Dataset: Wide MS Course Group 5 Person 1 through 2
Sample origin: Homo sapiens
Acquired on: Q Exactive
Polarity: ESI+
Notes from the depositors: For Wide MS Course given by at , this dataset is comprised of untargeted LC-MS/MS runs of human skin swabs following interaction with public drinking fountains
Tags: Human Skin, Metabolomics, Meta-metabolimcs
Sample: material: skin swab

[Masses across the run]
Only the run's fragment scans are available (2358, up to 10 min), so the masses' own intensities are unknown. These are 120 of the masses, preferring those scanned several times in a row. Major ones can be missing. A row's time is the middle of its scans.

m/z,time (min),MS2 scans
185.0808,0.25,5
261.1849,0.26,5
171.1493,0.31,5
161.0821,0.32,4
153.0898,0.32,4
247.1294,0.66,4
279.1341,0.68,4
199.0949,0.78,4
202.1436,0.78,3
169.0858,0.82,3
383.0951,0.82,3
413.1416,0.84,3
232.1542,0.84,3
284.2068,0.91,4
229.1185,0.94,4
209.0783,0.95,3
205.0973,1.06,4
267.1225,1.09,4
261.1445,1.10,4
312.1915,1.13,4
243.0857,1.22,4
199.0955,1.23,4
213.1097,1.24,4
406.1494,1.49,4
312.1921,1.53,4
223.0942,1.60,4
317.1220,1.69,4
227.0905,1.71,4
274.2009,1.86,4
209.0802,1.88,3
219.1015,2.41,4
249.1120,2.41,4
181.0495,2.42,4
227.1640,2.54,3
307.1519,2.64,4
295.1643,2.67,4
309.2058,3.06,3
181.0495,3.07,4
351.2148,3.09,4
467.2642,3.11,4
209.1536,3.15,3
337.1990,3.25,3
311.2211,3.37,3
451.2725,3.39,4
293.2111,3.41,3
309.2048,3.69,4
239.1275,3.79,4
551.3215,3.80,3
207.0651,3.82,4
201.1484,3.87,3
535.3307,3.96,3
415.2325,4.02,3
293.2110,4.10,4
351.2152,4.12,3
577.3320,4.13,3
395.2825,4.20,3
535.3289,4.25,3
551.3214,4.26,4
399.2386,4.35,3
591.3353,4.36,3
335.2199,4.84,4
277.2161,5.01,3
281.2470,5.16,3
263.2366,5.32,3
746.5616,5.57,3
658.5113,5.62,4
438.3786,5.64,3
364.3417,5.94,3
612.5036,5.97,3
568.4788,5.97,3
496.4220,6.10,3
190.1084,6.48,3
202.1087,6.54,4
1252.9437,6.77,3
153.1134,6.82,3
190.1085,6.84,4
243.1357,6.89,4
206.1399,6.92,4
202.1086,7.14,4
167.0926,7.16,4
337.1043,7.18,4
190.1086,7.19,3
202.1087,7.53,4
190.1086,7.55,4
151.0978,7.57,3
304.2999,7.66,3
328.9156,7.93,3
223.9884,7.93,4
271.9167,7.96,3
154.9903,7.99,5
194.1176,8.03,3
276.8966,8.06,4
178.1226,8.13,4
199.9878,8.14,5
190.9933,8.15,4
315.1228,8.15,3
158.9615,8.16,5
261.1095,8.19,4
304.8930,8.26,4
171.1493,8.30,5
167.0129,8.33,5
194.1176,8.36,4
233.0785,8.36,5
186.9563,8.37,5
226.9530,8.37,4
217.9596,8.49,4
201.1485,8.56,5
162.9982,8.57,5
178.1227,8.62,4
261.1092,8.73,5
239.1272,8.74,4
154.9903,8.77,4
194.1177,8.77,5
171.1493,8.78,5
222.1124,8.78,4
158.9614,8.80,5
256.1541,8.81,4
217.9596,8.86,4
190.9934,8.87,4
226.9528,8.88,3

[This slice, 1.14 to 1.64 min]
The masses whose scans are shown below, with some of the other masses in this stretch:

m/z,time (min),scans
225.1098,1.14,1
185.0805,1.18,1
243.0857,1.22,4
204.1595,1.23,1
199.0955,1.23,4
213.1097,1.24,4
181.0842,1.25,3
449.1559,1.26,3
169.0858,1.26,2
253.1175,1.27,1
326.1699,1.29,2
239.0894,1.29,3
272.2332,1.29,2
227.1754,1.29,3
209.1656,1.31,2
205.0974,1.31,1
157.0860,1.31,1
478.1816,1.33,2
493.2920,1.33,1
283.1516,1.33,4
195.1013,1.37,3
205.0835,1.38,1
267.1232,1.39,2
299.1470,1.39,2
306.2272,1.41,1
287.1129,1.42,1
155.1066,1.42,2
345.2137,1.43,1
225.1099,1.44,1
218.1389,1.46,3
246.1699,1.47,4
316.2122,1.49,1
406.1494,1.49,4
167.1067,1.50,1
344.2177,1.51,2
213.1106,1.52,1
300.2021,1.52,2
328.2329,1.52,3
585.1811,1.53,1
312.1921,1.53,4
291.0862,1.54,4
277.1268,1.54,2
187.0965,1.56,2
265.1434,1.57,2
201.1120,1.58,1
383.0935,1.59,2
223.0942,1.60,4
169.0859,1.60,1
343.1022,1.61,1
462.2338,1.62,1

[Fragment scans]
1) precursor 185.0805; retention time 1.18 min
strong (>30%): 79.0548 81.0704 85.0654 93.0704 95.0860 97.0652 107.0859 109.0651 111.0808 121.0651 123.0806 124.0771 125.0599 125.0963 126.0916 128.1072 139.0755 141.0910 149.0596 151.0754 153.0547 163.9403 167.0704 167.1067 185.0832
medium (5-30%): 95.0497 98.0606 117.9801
Mass differences fit H2O to 167.0704, CH4O to 153.0547, C2H4O2 to 125.0599, C2H2O3 to 111.0808. Fragments with one fitting formula: 125.0599 C7H9O2+, 121.0651 C8H9O+, 111.0808 C7H11O+, 109.0651 C7H9O+, 107.0859 C8H11+, 97.0652 C6H9O+, 95.0860 C7H11+, 95.0497 C6H7O+, 93.0704 C7H9+, 85.0654 C5H9O+, 81.0704 C6H9+, 79.0548 C6H7+.

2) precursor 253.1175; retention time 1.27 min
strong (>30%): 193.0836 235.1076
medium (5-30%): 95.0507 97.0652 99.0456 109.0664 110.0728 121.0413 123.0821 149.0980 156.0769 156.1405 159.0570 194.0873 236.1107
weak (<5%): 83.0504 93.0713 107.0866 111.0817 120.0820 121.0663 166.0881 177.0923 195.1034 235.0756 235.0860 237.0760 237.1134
Mass differences fit H2O to 235.1076. Fragments with one fitting formula: 97.0652 C6H9O+.

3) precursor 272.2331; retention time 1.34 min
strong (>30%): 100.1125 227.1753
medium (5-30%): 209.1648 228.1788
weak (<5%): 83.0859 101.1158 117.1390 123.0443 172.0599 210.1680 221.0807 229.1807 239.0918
Formula candidates: C14H30N3O2+ 0.60. If right, neutral C14H29N3O2, [M+H]+. Under C14H30N3O2+: peaks explained: 227.1753 C12H23N2O2+, 209.1648 C12H21N2O+, 100.1125 C6H14N+. Mass differences fit C2H7N to 227.1753.

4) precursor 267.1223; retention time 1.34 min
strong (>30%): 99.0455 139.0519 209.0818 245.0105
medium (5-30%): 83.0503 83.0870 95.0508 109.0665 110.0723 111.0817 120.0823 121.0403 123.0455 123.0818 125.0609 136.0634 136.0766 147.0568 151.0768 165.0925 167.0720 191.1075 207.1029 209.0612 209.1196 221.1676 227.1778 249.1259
Fragments with one fitting formula: 136.0766 C8H10NO+.

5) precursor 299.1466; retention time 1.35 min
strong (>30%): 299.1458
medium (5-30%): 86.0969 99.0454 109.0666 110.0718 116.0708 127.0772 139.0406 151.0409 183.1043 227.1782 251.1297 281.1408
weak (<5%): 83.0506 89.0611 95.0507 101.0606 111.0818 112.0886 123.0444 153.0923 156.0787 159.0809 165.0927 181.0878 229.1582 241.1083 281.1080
Fragments with one fitting formula: 116.0708 C5H10NO2+, 101.0606 C5H9O2+, 86.0969 C5H12N+. Possible markers: 86.0969 (leucine or isoleucine immonium).

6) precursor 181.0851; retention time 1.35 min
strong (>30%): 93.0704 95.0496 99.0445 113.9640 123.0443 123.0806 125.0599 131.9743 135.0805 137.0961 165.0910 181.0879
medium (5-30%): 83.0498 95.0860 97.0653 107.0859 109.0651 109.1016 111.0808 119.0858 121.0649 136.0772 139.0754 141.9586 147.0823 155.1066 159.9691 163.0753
Mass differences fit H2O to 163.0753, CO2 to 137.0961, CH2O2 to 135.0805, C2H4O2 to 121.0649. Fragments with one fitting formula: 125.0599 C7H9O2+, 123.0443 C7H7O2+, 121.0649 C8H9O+, 119.0858 C9H11+, 111.0808 C7H11O+, 109.1016 C8H13+, 109.0651 C7H9O+, 107.0859 C8H11+, 99.0445 C5H7O2+, 97.0653 C6H9O+, 95.0860 C7H11+, 95.0496 C6H7O+, 93.0704 C7H9+, 83.0498 C5H7O+.

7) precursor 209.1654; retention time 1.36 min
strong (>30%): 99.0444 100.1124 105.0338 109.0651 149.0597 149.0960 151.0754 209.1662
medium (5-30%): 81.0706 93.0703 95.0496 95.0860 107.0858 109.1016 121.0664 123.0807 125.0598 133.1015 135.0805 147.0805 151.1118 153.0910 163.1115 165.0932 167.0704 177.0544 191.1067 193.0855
Tentative composition C12H21N2O+. This spectrum alone may not be enough to confirm it.

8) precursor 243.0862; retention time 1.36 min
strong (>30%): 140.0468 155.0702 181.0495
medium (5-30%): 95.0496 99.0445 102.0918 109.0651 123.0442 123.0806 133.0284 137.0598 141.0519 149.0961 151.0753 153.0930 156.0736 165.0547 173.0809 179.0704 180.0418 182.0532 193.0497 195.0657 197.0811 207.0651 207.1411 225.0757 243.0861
[M+H]+ of C11H14O6; best candidate, uncertain: 2,3-dihydroxy-1-(4-hydroxy-3,5-dimethoxyphenyl)propan-1-one, COc1cc(C(=O)C(O)CO)cc(OC)c1O.
Fragment ions: 243.0861: C11H15O6+ (precursor); 225.0757: C11H13O5+; 207.0651: C11H11O4+; 197.0811: C10H13O4+; 195.0657: C10H11O4+; 193.0497: C10H9O4+; 181.0495: C9H9O4+; 179.0704: C10H11O3+; 173.0809: C8H13O4+; 165.0547: C9H9O3+; 155.0702: C8H11O3+; 151.0753: C9H11O2+; 140.0468: C7H8O3+•; 137.0598: C8H9O2+; 133.0284: C8H5O2+; 123.0442: C7H7O2+; 109.0651: C7H9O+; 99.0445: C5H7O2+; 95.0496: C6H7O+
Candidates for C11H14O6 [M+H]+, with the chance of each: 2,3-dihydroxy-1-(4-hydroxy-3,5-dimethoxyphenyl)propan-1-one, COc1cc(C(=O)C(O)CO)cc(OC)c1O, p=60%; methyl 2-hydroxy-2-(4-hydroxy-3,5-dimethoxyphenyl)acetate, COC(=O)C(O)c1cc(OC)c(O)c(OC)c1, p=3%; other, p=37%

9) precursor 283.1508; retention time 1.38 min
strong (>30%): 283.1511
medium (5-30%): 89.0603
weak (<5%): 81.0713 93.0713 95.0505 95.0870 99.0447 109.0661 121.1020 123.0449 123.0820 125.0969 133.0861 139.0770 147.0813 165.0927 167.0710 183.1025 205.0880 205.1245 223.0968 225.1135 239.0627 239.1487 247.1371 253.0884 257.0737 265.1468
Tentative composition C13H24NaO5+. A better scan would help confirm this.

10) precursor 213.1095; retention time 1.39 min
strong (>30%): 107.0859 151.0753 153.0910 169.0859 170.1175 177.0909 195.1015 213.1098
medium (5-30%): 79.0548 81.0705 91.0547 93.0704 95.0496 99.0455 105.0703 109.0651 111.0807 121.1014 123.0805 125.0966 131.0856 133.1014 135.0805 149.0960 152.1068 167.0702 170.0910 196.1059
Tentative composition C9H18NaO4+. This spectrum alone may not be enough to confirm it.

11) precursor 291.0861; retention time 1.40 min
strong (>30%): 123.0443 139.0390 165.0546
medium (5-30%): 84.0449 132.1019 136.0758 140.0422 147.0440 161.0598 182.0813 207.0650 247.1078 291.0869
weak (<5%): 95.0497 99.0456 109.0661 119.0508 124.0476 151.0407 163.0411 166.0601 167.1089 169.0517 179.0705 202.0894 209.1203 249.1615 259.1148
[M+H]+ of C15H14O6; best candidate, uncertain: epicatechin, Oc1cc(O)c2c(c1)OC(c1ccc(O)c(O)c1)C(O)C2.
Fragment ions: 291.0869: C15H15O6+ (precursor); 207.0650: C11H11O4+; 165.0546: C9H9O3+; 161.0598: C10H9O2+; 147.0440: C9H7O2+; 139.0390: C7H7O3+; 123.0443: C7H7O2+
Candidates for C15H14O6 [M+H]+, with the chance of each: epicatechin, Oc1cc(O)c2c(c1)OC(c1ccc(O)c(O)c1)C(O)C2, p=61%; Oc1cc(O)c(CC2OC2c2ccc(O)c(O)c2)c(O)c1, p=3%; 2-(2,3-dihydroxyphenyl)-3,4-dihydro-2H-chromene-3,5,7-triol, Oc1cc(O)c2c(c1)OC(c1cccc(O)c1O)C(O)C2, p=3%; other, p=33%

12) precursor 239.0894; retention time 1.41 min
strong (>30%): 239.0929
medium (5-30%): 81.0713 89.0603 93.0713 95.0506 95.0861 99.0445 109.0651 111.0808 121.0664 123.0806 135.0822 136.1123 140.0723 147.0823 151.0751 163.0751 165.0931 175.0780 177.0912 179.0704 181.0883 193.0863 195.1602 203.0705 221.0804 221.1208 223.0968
Tentative composition C12H15O5+.

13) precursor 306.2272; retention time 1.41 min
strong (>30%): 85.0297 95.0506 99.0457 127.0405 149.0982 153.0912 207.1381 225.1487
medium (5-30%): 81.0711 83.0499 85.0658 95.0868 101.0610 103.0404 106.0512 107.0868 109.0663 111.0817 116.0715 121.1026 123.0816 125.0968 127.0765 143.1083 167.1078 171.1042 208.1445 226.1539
Fragments with one fitting formula: 116.0715 C5H10NO2+, 83.0499 C5H7O+.

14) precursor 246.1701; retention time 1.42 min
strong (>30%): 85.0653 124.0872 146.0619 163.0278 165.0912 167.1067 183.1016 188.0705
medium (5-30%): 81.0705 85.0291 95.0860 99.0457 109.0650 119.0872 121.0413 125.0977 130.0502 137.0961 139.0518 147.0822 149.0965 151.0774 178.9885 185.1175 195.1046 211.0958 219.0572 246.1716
Tentative composition C12H24NO4+.

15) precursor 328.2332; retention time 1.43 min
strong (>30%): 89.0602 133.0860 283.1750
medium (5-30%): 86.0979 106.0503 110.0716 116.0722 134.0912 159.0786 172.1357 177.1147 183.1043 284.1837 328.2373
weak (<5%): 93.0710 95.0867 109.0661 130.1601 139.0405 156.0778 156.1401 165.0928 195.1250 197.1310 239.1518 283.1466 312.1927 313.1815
Tentative composition C14H34NO7+. Class: Organooxygen compounds.
Fragment ions: 283.1750: C12H27O7+; 177.1147: C11H15NO+•; 133.0860: C6H13O3+; 89.0602: C4H9O2+

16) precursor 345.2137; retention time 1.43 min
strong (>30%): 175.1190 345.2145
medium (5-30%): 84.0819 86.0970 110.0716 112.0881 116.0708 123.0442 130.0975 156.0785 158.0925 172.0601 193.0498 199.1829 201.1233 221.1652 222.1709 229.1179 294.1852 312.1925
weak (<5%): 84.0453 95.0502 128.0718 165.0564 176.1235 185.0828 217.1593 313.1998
Formula candidates: C15H29N4O5+ 0.10. Fragments with one fitting formula: 158.0925 C6H12N3O2+, 130.0975 C5H12N3O+, 123.0442 C7H7O2+, 116.0708 C5H10NO2+, 86.0970 C5H12N+. Possible markers: 86.0970 (leucine or isoleucine immonium).

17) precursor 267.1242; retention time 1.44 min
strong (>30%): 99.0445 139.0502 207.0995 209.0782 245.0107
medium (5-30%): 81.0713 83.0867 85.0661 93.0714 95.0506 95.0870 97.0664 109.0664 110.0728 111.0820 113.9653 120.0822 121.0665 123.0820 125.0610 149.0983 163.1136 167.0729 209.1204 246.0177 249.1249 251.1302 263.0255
Mass differences fit C6H10O4 to 121.0665. Fragments with one fitting formula: 99.0445 C5H7O2+.

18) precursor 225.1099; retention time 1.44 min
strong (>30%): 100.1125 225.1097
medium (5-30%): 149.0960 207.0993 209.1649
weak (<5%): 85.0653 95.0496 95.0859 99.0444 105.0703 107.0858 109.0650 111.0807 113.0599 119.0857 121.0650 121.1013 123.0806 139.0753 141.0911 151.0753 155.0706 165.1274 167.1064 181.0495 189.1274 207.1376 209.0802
Tentative composition C10H18NaO4+.

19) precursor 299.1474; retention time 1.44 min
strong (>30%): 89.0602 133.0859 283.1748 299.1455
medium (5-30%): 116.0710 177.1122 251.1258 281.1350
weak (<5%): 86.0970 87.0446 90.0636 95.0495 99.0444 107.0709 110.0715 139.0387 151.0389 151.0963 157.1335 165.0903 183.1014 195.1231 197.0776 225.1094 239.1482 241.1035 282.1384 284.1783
Fragments with one fitting formula: 116.0710 C5H10NO2+, 89.0602 C4H9O2+. Possible markers: 89.0602 (polyethylene glycol unit).

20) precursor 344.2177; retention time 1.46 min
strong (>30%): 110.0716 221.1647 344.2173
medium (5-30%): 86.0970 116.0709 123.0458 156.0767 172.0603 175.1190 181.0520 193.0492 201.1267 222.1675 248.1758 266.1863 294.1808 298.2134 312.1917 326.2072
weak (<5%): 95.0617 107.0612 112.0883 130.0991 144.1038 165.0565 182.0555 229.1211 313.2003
Mass differences fit H2O to 326.2072, CH4O to 312.1917, CH2O2 to 298.2134. Fragments with one fitting formula: 156.0767 C6H10N3O2+, 116.0709 C5H10NO2+, 86.0970 C5H12N+. Possible markers: 86.0970 (leucine or isoleucine immonium).

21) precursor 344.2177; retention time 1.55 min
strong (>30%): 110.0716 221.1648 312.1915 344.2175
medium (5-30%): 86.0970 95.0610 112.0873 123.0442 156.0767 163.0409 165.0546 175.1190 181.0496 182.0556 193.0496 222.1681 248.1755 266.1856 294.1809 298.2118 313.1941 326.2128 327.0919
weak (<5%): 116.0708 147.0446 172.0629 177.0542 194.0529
Formula candidates: C16H30N3O5+ 0.75. If right, neutral C16H29N3O5, [M+H]+. Under C16H30N3O5+: fragment formulas: 312.1915 C15H26N3O4+, 298.2118 C15H28N3O3+, 294.1809 C15H24N3O3+, 266.1856 C14H24N3O2+, 248.1755 C14H22N3O+, 221.1648 C13H21N2O+, 182.0556 C7H8N3O3+, 181.0496 C9H9O4+, 177.0542 C10H9O3+, 165.0546 C9H9O3+, 156.0767 C6H10N3O2+, 147.0446 C9H7O2+, 123.0442 C7H7O2+, 116.0708 C5H10NO2+, 112.0873 C5H10N3+, 110.0716 C5H8N3+, 95.0610 C5H7N2+, 86.0970 C5H12N+. Mass differences fit CH4O to 312.1915, CH2O2 to 298.2118.

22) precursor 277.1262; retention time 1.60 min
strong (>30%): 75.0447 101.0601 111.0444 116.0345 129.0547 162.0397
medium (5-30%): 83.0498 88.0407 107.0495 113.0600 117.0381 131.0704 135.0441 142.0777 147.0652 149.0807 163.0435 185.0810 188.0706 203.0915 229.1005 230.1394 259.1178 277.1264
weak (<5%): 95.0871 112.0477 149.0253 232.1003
Fragments with one fitting formula: 116.0345 C4H6NO3+, 113.0600 C6H9O2+, 111.0444 C6H7O2+, 107.0495 C7H7O+, 101.0601 C5H9O2+, 83.0498 C5H7O+, 75.0447 C3H7O2+.

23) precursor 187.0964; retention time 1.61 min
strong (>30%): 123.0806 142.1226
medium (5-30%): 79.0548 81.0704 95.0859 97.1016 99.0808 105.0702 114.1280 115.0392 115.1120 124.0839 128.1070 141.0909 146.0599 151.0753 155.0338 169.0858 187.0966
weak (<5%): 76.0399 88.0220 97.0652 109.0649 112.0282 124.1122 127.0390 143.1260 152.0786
Likely formula C9H14O4 ([M+H]+, ion C9H15O4+).
Fragment ions: 187.0966: C9H15O4+ (precursor); 169.0858: C9H13O3+; 151.0753: C9H11O2+; 141.0909: C8H13O2+; 115.1120: C7H15O+; 115.0392: C5H7O3+; 105.0702: C8H9+; 99.0808: C6H11O+; 97.1016: C7H13+; 95.0859: C7H11+; 81.0704: C6H9+; 79.0548: C6H7+

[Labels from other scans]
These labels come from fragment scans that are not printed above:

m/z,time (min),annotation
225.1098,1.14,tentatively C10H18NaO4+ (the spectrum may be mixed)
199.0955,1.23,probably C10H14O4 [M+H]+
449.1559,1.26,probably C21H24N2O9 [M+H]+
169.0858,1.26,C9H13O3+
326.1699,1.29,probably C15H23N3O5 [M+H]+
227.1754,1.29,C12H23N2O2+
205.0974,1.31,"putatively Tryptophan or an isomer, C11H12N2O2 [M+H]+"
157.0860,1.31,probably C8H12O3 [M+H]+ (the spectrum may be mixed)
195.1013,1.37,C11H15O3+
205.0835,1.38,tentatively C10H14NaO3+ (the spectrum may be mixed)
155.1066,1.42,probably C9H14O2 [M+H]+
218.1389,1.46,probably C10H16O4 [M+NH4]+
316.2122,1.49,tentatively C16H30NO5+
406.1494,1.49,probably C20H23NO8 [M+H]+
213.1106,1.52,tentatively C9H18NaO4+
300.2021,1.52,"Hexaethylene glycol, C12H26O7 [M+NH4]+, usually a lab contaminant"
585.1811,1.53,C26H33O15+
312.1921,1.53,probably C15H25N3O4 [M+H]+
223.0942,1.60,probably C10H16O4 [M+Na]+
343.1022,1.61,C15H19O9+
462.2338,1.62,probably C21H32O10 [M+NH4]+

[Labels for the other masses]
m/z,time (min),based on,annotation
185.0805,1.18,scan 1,not assigned
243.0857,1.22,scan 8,"tentatively 2,3-dihydroxy-1-(4-hydroxy-3,5-dimethoxyphenyl)propan-1-one, C11H14O6 [M+H]+"
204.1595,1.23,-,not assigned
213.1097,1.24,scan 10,tentatively C9H18NaO4+
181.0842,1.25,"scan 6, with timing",probably [M+H-H2O]+ of the molecule that gives 199.0955 (C10H14O4)
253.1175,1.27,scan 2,not assigned
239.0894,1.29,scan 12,tentatively C12H15O5+
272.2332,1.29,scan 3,not assigned
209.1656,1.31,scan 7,tentatively C12H21N2O+
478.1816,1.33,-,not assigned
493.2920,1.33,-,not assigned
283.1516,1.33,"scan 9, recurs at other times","tentatively C13H24NaO5+ (perhaps background, or a peak's tail)"
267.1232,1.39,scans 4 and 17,not assigned
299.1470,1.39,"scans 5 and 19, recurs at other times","not assigned (perhaps background, or a peak's tail)"
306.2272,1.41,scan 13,not assigned
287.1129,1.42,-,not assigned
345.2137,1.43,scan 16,not assigned
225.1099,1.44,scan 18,tentatively C10H18NaO4+
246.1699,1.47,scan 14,tentatively C12H24NO4+
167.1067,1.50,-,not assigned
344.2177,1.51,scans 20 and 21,not assigned
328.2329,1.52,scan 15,tentatively C14H34NO7+
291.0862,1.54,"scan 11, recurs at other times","tentatively epicatechin, C15H14O6 [M+H]+ (perhaps background, or a peak's tail)"
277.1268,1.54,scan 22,not assigned
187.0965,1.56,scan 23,probably C9H14O4 [M+H]+
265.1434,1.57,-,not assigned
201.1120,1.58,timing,probably [M+H]+ of the molecule that gives 223.0942 (C10H16O4)
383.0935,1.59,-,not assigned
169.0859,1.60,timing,probably [M+H-H2O]+ of the molecule that gives 187.0965 (C9H14O4)

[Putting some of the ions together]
- At 1.23 min, 2 masses probably come from one molecule, C10H14O4: 199.0955 [M+H]+ and 181.0842 [M+H-H2O]+.
- At 1.56 min, 2 masses probably come from one molecule, C9H14O4: 187.0965 [M+H]+ and 169.0859 [M+H-H2O]+.
- At 1.60 min, 2 masses probably come from one molecule, C10H16O4: 223.0942 [M+Na]+ and 201.1120 [M+H]+.